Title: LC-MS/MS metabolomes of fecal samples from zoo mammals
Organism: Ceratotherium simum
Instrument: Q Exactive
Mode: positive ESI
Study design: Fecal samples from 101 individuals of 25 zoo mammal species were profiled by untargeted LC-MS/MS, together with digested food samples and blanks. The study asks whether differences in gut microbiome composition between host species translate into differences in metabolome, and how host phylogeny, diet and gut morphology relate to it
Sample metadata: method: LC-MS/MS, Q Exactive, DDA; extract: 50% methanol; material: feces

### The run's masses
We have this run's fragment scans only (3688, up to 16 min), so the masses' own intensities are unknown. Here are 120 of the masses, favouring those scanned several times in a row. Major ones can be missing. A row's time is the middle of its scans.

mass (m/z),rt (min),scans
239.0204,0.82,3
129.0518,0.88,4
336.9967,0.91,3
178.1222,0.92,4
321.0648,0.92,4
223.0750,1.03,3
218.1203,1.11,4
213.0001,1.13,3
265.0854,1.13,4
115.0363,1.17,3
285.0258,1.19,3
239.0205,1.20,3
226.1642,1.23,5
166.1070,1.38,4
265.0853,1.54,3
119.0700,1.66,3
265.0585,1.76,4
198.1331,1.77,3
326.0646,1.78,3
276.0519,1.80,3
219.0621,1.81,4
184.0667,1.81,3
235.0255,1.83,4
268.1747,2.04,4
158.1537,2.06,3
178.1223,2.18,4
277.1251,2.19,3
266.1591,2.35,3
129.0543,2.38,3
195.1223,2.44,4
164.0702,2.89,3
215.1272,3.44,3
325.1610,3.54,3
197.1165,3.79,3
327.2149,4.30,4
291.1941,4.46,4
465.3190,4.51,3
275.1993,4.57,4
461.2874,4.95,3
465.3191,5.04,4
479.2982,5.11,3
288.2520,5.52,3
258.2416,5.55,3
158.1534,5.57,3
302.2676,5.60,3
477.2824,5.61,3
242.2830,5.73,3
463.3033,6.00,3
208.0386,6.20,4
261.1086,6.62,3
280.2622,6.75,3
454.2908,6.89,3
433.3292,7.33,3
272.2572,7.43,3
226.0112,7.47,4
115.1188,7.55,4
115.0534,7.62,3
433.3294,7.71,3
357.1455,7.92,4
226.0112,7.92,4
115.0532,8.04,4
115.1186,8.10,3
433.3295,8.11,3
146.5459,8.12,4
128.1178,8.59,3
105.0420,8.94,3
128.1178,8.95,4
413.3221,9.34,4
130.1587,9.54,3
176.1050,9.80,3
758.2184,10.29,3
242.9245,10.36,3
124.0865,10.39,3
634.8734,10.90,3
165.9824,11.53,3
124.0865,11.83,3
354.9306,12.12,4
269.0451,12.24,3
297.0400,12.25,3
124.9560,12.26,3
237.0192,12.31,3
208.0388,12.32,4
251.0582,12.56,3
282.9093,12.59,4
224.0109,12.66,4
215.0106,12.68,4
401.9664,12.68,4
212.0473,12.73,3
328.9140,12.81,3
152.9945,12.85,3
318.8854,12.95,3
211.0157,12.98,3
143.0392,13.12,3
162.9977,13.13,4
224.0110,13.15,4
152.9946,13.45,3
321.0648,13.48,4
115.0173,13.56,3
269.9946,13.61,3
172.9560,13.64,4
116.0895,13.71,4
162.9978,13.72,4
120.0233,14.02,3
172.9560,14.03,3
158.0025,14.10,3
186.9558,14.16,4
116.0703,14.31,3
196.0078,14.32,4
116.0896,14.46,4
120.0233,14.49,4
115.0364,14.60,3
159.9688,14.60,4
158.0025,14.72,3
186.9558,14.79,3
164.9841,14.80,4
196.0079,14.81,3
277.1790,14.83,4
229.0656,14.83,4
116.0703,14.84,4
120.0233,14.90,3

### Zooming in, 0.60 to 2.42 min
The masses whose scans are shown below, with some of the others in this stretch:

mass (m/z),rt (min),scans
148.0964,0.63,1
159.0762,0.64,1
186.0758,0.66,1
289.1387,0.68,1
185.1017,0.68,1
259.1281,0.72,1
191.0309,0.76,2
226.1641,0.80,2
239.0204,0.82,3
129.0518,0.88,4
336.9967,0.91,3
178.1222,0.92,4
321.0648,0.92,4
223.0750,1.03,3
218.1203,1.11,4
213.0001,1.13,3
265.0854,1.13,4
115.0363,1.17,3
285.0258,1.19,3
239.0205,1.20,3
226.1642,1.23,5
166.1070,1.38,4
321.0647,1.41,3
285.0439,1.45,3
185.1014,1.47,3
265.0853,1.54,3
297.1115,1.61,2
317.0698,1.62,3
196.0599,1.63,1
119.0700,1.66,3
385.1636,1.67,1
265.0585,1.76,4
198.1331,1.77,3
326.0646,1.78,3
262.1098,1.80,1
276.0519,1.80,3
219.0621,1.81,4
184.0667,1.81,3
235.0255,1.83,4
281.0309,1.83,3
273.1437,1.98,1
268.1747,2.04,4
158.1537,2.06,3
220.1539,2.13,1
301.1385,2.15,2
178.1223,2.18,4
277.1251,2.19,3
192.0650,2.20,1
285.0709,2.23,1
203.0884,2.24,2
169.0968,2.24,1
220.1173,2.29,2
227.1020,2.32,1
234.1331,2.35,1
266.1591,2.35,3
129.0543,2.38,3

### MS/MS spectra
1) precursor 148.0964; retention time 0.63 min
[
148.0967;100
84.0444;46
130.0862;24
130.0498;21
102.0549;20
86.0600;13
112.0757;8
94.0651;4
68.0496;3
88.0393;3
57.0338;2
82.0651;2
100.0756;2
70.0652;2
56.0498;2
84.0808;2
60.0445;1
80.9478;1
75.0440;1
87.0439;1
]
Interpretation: The ion is C6H14NO3+. (p = 1.00).
Assigned peaks: 148.0967 C6H14NO3+ (precursor); 130.0862 C6H12NO2+ loss of H2O; 112.0757 C6H10NO+ loss of 2 H2O; 102.0549 C4H8NO2+ loss of C2H6O; 100.0756 C5H10NO+ loss of CH4O2; 94.0651 C6H8N+ loss of 3 H2O; 88.0393 C3H6NO2+ loss of C3H8O; 86.0600 C4H8NO+ loss of C2H6O2; 84.0444 C4H6NO+; 82.0651 C5H8N+; 70.0652 C4H8N+ loss of C2H6O3; 68.0496 C4H6N+; 57.0338 C3H5O+ loss of C3H9NO2; 56.0498 C3H6N+ loss of C3H8O3

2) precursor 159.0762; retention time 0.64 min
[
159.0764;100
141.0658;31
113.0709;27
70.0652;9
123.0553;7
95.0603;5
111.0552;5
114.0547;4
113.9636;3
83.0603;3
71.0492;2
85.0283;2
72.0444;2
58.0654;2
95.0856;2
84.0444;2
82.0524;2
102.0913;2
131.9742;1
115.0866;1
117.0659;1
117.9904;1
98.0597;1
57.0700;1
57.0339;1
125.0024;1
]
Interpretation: The ion is C6H11N2O3+. (p = 1.00).
Assigned peaks: 159.0764 C6H11N2O3+ (precursor); 141.0658 C6H9N2O2+ loss of H2O; 123.0553 C6H7N2O+ loss of 2 H2O; 114.0547 C5H8NO2+ loss of CH3NO; 113.0709 C5H9N2O+ loss of CH2O2; 111.0552 C5H7N2O+ loss of CH4O2; 95.0603 C5H7N2+ loss of CH2O2 + H2O; 85.0283 C4H5O2+ loss of C2H6N2O; 84.0444 C4H6NO+ loss of C2H5NO2; 83.0603 C4H7N2+ loss of C2H4O3; 72.0444 C3H6NO+ loss of C3H5NO2; 71.0492 C4H7O+ loss of C2H4N2O2; 70.0652 C4H8N+ loss of C2H3NO3; 58.0654 C3H8N+ loss of C3H3NO3

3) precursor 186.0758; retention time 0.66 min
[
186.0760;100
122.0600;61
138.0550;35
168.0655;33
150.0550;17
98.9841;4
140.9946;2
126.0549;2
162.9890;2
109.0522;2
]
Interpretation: The ion is C8H12NO4+. (p = 0.98).
Assigned peaks: 186.0760 C8H12NO4+ (precursor); 168.0655 C8H10NO3+ loss of H2O; 150.0550 C8H8NO2+ loss of 2 H2O; 138.0550 C7H8NO2+ loss of CH4O2; 122.0600 C7H8NO+ loss of CH2O2 + H2O

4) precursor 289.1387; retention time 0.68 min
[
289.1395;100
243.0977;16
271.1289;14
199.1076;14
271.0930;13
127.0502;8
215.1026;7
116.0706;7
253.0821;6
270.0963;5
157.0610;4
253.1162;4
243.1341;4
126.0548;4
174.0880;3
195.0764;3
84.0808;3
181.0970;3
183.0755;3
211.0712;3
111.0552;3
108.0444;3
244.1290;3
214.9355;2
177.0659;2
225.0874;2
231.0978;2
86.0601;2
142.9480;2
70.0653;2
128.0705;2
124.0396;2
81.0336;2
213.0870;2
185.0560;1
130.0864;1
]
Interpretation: Ion formula probably C12H21N2O6+. (p = 0.85).
Assigned peaks: 289.1395 C12H21N2O6+ (precursor); 271.1289 C12H19N2O5+ loss of H2O; 243.1341 C11H19N2O4+ loss of CH2O2; 243.0977 C10H15N2O5+ loss of C2H6O; 231.0978 C9H15N2O5+ loss of C3H6O; 225.0874 C10H13N2O4+; 215.1026 C9H15N2O4+ loss of C3H6O2; 213.0870 C9H13N2O4+ loss of C3H8O2; 211.0712 C9H11N2O4+; 199.1076 C9H15N2O3+ loss of C3H6O3; 195.0764 C9H11N2O3+; 185.0560 C7H9N2O4+ loss of C5H12O2; 183.0755 C8H11N2O3+ loss of C4H10O3; 181.0970 C9H13N2O2+ loss of C3H8O4; 177.0659 C9H9N2O2+; 157.0610 C6H9N2O3+ loss of C6H12O3; 130.0864 C6H12NO2+ loss of C6H9NO4; 128.0705 C6H10NO2+ loss of C6H11NO4; 127.0502 C5H7N2O2+ loss of C7H14O4; 126.0548 C6H8NO2+ loss of C6H13NO4; 124.0396 C6H6NO2+ loss of C6H15NO4; 116.0706 C5H10NO2+ loss of C7H11NO4; 111.0552 C5H7N2O+ loss of C7H14O5; 108.0444 C6H6NO+ loss of C6H15NO5; 86.0601 C4H8NO+; 84.0808 C5H10N+; 81.0336 C5H5O+; 70.0653 C4H8N+

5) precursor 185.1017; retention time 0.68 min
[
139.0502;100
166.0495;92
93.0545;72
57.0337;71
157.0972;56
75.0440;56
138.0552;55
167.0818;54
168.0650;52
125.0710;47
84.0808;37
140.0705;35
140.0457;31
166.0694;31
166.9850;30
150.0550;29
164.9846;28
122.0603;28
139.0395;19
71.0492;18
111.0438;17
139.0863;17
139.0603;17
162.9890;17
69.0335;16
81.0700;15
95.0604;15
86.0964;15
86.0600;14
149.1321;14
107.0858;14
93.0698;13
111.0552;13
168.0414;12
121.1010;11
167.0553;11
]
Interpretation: The ion at 93.0545 would be the monomer if this is a proton-bound dimer. Mass differences fit C2H7N to 140.0457. Small ions: 157.0972 C7H13N2O2+, 140.0705 C7H10NO2+, 140.0457 C5H6N3O2+, 139.0863 C7H11N2O+, 139.0502 C6H7N2O2+, 138.0552 C7H8NO2+, 125.0710 C6H9N2O+, 111.0552 C5H7N2O+, 107.0858 C8H11+, 95.0604 C5H7N2+, 93.0545 C3H9O3+, 86.0964 C5H12N+, 86.0600 C4H8NO+, 84.0808 C5H10N+, 57.0337 C3H5O+. No confident formula. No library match.

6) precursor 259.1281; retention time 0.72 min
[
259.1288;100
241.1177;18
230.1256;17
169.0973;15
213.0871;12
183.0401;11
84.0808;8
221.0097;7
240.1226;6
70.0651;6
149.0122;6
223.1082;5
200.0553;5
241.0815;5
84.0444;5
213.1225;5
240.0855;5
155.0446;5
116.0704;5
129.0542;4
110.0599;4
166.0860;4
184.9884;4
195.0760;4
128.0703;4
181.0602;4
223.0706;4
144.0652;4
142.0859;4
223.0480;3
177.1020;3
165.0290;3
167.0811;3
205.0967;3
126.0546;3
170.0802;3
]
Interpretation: The ion is C11H19N2O5+. (p = 0.99).
Assigned peaks: 259.1288 C11H19N2O5+ (precursor); 241.1177 C11H17N2O4+ loss of H2O; 223.1082 C11H15N2O3+ loss of 2 H2O; 213.1225 C10H17N2O3+ loss of CH2O2; 213.0871 C9H13N2O4+ loss of C2H6O; 205.0967 C11H13N2O2+ loss of 3 H2O; 200.0553 C8H10NO5+ loss of C3H9N; 195.0760 C9H11N2O3+; 181.0602 C8H9N2O3+; 177.1020 C10H13N2O+; 170.0802 C8H12NO3+ loss of C3H7NO2; 169.0973 C8H13N2O2+ loss of C3H6O3; 167.0811 C8H11N2O2+ loss of C3H8O3; 166.0860 C9H12NO2+ loss of C2H7NO3; 155.0446 C6H7N2O3+ loss of C5H12O2; 144.0652 C6H10NO3+ loss of C5H9NO2; 142.0859 C7H12NO2+ loss of C4H7NO3; 129.0542 C6H9O3+ loss of C5H10N2O2; 128.0703 C6H10NO2+ loss of C5H9NO3; 126.0546 C6H8NO2+ loss of C5H11NO3; 116.0704 C5H10NO2+ loss of C6H9NO3; 110.0599 C6H8NO+ loss of C5H11NO4; 84.0808 C5H10N+ loss of C6H9NO5; 84.0444 C4H6NO+ loss of C7H13NO4; 70.0651 C4H8N+ loss of C7H11NO5

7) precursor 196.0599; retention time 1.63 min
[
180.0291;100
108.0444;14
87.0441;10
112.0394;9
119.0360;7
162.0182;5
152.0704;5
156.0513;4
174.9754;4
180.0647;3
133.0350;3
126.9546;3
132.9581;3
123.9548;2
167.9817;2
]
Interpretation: Ion formula probably C9H10NO4+. (p = 0.81).
Assigned peaks: 180.0291 C8H6NO4+ loss of CH4; 152.0704 C8H10NO2+ loss of CO2; 112.0394 C5H6NO2+ loss of C4H4O2; 108.0444 C6H6NO+ loss of C3H4O3; 87.0441 C4H7O2+ loss of C5H3NO2

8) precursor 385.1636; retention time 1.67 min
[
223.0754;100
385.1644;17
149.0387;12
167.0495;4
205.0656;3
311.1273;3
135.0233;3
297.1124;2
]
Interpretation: Precursor ion composition C22H25O6+; no structure assigned.
Assigned peaks: 385.1644 C22H25O6+ (precursor); 223.0754 C15H11O2+ loss of C7H14O4; 167.0495 C12H7O+

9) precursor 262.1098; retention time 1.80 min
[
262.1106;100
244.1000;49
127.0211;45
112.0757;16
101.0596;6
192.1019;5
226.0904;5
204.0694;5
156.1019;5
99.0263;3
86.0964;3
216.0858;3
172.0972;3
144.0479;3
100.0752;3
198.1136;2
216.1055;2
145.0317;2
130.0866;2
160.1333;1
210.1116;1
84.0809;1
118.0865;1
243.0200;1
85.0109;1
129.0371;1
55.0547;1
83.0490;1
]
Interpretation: The ion is C11H20NO4S+. (p = 0.94).
Assigned peaks: 262.1106 C11H20NO4S+ (precursor); 244.1000 C11H18NO3S+ loss of H2O; 226.0904 C11H16NO2S+ loss of 2 H2O; 216.1055 C10H18NO2S+ loss of CH2O2; 204.0694 C8H14NO3S+ loss of C3H6O; 192.1019 C11H14NO2+; 172.0972 C8H14NO3+ loss of C3H6OS; 156.1019 C8H14NO2+ loss of C3H6O2S; 144.0479 C6H10NOS+ loss of C5H10O3; 127.0211 C6H7OS+ loss of C5H13NO3; 112.0757 C6H10NO+ loss of C5H10O3S; 101.0596 C5H9O2+ loss of C6H11NO2S; 100.0752 C5H10NO+ loss of C6H10O3S; 99.0263 C5H7S+ loss of C6H13NO4; 86.0964 C5H12N+ loss of C6H8O4S

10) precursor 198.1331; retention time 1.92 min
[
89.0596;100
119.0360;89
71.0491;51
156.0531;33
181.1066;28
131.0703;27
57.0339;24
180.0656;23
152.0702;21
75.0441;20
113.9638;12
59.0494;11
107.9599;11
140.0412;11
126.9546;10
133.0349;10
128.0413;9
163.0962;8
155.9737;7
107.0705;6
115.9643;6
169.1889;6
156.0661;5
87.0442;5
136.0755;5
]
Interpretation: C7H20NO5+; most likely C7H16O5 as [M+NH4]+. No structure assigned. (p = 0.95). Likely class: Glycerolipids.
Possible structures for C7H16O5 [M+NH4]+ (probability): 3-(2-hydroxy-3-methoxypropoxy)propane-1,2-diol, COCC(O)COCC(O)CO 0.09; 3-[(2S)-3-hydroxy-2-methoxypropoxy]propane-1,2-diol, COC(CO)COCC(O)CO 0.07; something else 0.84
Assigned peaks: 181.1066 C7H17O5+ loss of NH3; 163.0962 C7H15O4+ loss of H2O + NH3; 131.0703 C6H11O3+; 107.0705 C4H11O3+ loss of C3H9NO2; 89.0596 C4H9O2+; 87.0442 C4H7O2+; 75.0441 C3H7O2+; 71.0491 C4H7O+; 59.0494 C3H7O+; 57.0339 C3H5O+

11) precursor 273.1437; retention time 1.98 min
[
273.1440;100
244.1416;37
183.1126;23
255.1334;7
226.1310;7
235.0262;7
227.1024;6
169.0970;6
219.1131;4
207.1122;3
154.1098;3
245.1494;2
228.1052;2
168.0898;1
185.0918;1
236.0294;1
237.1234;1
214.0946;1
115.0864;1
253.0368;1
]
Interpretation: C12H21N2O5+; most likely C12H20N2O5 as [M+H]+. No structure assigned. (p = 0.80).
Assigned peaks: 273.1440 C12H21N2O5+ (precursor); 255.1334 C12H19N2O4+ loss of H2O; 245.1494 C11H21N2O4+ loss of CO; 227.1024 C10H15N2O4+ loss of C2H6O; 226.1310 C11H18N2O3+•; 219.1131 C12H15N2O2+ loss of 3 H2O; 207.1122 C11H15N2O2+; 183.1126 C9H15N2O2+ loss of C3H6O3; 169.0970 C8H13N2O2+ loss of C4H8O3

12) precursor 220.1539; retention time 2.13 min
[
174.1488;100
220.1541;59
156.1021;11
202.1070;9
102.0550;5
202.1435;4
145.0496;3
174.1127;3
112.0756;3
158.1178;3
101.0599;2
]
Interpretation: C10H22NO4+; most likely C10H21NO4 as [M+H]+. No structure assigned. (p = 0.99). Likely class: Carboxylic acids and derivatives.
Assigned peaks: 220.1541 C10H22NO4+ (precursor); 202.1435 C10H20NO3+ loss of H2O; 174.1488 C9H20NO2+ loss of CH2O2; 156.1021 C8H14NO2+; 102.0550 C4H8NO2+ loss of C6H14O2

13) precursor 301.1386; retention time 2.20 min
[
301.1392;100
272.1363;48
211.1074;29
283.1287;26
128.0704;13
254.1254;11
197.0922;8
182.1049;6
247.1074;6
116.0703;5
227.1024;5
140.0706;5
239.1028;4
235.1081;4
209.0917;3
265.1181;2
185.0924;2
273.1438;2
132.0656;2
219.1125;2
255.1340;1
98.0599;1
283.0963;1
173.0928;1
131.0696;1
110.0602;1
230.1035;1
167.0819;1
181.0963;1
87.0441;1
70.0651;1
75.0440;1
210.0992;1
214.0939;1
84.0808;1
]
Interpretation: C13H21N2O6+; most likely C13H20N2O6 as [M+H]+. No structure assigned. (p = 0.97).
Assigned peaks: 301.1392 C13H21N2O6+ (precursor); 283.1287 C13H19N2O5+ loss of H2O; 272.1363 C12H20N2O5+•; 254.1254 C12H18N2O4+•; 247.1074 C13H15N2O3+ loss of 3 H2O; 239.1028 C11H15N2O4+ loss of C2H6O2; 235.1081 C12H15N2O3+; 227.1024 C10H15N2O4+ loss of C3H6O2; 211.1074 C10H15N2O3+ loss of C3H6O3; 209.0917 C10H13N2O3+ loss of C3H8O3; 197.0922 C9H13N2O3+ loss of C4H8O3; 182.1049 C9H14N2O2+•; 140.0706 C7H10NO2+ loss of C6H11NO4; 128.0704 C6H10NO2+ loss of C7H11NO4; 116.0703 C5H10NO2+ loss of C8H11NO4

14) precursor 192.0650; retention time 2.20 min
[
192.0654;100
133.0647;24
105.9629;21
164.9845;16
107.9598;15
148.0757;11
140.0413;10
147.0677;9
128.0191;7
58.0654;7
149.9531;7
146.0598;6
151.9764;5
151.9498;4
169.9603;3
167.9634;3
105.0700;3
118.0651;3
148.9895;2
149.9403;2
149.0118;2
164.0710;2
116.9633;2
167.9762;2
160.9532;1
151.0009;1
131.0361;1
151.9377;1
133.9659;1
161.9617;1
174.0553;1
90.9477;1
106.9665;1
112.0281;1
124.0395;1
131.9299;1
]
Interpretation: Ion formula probably C10H10NO3+. The call may need more than this one scan.

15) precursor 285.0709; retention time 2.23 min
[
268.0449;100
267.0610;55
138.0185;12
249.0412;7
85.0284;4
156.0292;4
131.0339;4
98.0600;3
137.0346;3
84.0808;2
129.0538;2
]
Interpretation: C11H13N2O7+; most likely C11H12N2O7 as [M+H]+. No structure assigned. (p = 0.76).
Assigned peaks: 268.0449 C11H10NO7+ loss of NH3; 267.0610 C11H11N2O6+ loss of H2O; 156.0292 C6H6NO4+ loss of C5H7NO3; 138.0185 C6H4NO3+ loss of C5H9NO4; 85.0284 C4H5O2+

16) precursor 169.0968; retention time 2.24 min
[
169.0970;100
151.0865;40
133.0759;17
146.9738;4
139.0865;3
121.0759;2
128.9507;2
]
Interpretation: The ion is C8H13N2O2+. (p = 1.00).
Assigned peaks: 169.0970 C8H13N2O2+ (precursor); 151.0865 C8H11N2O+ loss of H2O; 139.0865 C7H11N2O+ loss of CH2O; 133.0759 C8H9N2+ loss of 2 H2O; 121.0759 C7H9N2+ loss of CH4O2

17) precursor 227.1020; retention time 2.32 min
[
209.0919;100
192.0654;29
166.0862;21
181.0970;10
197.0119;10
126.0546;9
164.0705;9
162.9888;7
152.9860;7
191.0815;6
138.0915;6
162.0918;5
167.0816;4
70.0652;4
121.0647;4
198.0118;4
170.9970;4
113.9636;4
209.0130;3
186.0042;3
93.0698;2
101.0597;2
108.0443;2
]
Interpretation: C10H15N2O4+; most likely C10H14N2O4 as [M+H]+. No structure assigned. (p = 0.85).
Assigned peaks: 209.0919 C10H13N2O3+ loss of H2O; 192.0654 C10H10NO3+ loss of H2O + NH3; 191.0815 C10H11N2O2+ loss of 2 H2O; 181.0970 C9H13N2O2+ loss of CH2O2; 167.0816 C8H11N2O2+ loss of C2H4O2; 166.0862 C9H12NO2+ loss of CH3NO2; 164.0705 C9H10NO2+ loss of CH5NO2; 138.0915 C8H12NO+ loss of C2H3NO3; 126.0546 C6H8NO2+ loss of C4H7NO2; 121.0647 C8H9O+ loss of C2H6N2O3; 70.0652 C4H8N+ loss of C6H7NO4

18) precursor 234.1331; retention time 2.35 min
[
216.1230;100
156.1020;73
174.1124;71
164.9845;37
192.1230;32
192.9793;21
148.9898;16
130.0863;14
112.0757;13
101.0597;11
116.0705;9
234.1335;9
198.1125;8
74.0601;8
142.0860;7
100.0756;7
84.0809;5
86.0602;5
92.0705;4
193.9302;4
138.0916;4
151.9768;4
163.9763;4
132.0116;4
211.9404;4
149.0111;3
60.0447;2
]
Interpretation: C10H20NO5+; most likely C10H19NO5 as [M+H]+. No structure assigned. (p = 0.96).
Assigned peaks: 234.1335 C10H20NO5+ (precursor); 216.1230 C10H18NO4+ loss of H2O; 198.1125 C10H16NO3+ loss of 2 H2O; 192.1230 C8H18NO4+ loss of C2H2O; 174.1124 C8H16NO3+ loss of C2H4O2; 156.1020 C8H14NO2+ loss of C2H6O3; 142.0860 C7H12NO2+ loss of C3H8O3; 138.0916 C8H12NO+; 130.0863 C6H12NO2+ loss of C4H8O3; 116.0705 C5H10NO2+ loss of C5H10O3; 112.0757 C6H10NO+ loss of C4H10O4; 101.0597 C5H9O2+ loss of C5H11NO3; 100.0756 C5H10NO+ loss of C5H10O4; 92.0705 C3H10NO2+ loss of C7H10O3; 86.0602 C4H8NO+ loss of C6H12O4; 84.0809 C5H10N+ loss of C5H10O5; 74.0601 C3H8NO+ loss of C7H12O4

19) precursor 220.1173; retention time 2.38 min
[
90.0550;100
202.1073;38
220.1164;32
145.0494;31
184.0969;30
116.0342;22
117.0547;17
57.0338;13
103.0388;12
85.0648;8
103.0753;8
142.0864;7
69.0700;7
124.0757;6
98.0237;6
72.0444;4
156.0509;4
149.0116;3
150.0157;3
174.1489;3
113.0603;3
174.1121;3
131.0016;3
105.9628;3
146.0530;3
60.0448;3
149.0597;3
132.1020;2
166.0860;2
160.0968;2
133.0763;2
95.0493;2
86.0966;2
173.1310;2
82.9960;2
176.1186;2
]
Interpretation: Likely pantothenic acid, CC(C)(CO)C(O)C(=O)NCCC(=O)O (C9H17NO5, [M+H]+). (p = 0.89). Likely class: Organooxygen compounds.
Possible structures for C9H17NO5 [M+H]+ (probability): pantothenic acid, CC(C)(CO)C(O)C(=O)NCCC(=O)O 0.89; something else 0.11
Assigned peaks: 220.1164 C9H18NO5+ (precursor); 202.1073 C9H16NO4+ loss of H2O; 184.0969 C9H14NO3+ loss of 2 H2O; 145.0494 C6H9O4+ loss of C3H9NO; 142.0864 C7H12NO2+ loss of C2H6O3; 124.0757 C7H10NO+; 117.0547 C5H9O3+ loss of C4H9NO2; 116.0342 C4H6NO3+ (*C(=O)NCCC(=O)O); 103.0753 C5H11O2+ (*C(O)C(C)(C)CO); 103.0388 C4H7O3+ loss of C5H11NO2; 98.0237 C4H4NO2+; 90.0550 C3H8NO2+ loss of C6H10O3; 85.0648 C5H9O+ loss of C4H9NO4; 69.0700 C5H9+ loss of C4H9NO5; 57.0338 C3H5O+ loss of C6H13NO4

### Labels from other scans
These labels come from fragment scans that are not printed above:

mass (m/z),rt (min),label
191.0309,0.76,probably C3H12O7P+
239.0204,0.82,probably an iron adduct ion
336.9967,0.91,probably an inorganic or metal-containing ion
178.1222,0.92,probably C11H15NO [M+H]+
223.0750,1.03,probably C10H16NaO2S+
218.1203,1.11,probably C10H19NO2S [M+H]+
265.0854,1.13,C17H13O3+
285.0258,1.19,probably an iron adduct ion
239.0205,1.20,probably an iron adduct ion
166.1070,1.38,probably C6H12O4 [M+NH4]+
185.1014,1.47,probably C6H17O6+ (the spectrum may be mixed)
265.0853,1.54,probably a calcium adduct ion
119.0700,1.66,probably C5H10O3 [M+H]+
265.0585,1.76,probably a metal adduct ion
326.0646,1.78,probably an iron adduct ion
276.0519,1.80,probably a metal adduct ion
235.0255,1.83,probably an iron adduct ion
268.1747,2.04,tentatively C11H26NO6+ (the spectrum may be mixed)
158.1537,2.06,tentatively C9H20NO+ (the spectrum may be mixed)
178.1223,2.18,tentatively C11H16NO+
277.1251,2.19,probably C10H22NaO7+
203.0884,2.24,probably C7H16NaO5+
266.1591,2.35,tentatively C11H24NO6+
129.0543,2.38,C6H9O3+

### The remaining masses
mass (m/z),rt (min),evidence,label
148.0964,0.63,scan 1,C6H14NO3+
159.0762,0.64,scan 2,C6H11N2O3+
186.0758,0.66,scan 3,C8H12NO4+
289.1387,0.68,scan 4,tentatively C12H21N2O6+
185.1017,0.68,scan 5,not assigned
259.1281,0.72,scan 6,C11H19N2O5+
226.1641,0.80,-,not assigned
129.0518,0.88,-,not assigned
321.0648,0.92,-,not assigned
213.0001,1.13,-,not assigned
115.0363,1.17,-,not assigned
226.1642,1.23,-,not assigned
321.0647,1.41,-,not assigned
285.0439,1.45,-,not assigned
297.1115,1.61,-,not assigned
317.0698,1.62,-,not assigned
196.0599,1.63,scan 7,tentatively C9H10NO4+
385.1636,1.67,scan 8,C22H25O6+
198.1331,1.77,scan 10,probably C7H16O5 [M+NH4]+
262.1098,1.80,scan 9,C11H20NO4S+
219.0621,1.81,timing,probably [M+K]+ of the molecule that gives 198.1331 (C7H16O5)
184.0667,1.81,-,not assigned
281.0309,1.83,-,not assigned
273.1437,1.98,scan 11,probably C12H20N2O5 [M+H]+
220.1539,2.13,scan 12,probably C10H21NO4 [M+H]+
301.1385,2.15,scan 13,probably C13H20N2O6 [M+H]+
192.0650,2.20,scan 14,tentatively C10H10NO3+
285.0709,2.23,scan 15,probably C11H12N2O7 [M+H]+
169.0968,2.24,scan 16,C8H13N2O2+
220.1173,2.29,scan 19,"likely pantothenic acid, C9H17NO5 [M+H]+"
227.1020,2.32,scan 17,probably C10H14N2O4 [M+H]+
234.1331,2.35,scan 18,probably C10H19NO5 [M+H]+

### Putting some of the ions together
- At 1.77 min, 2 masses probably come from one molecule, C7H16O5: 198.1331 [M+NH4]+ and 219.0621 [M+K]+.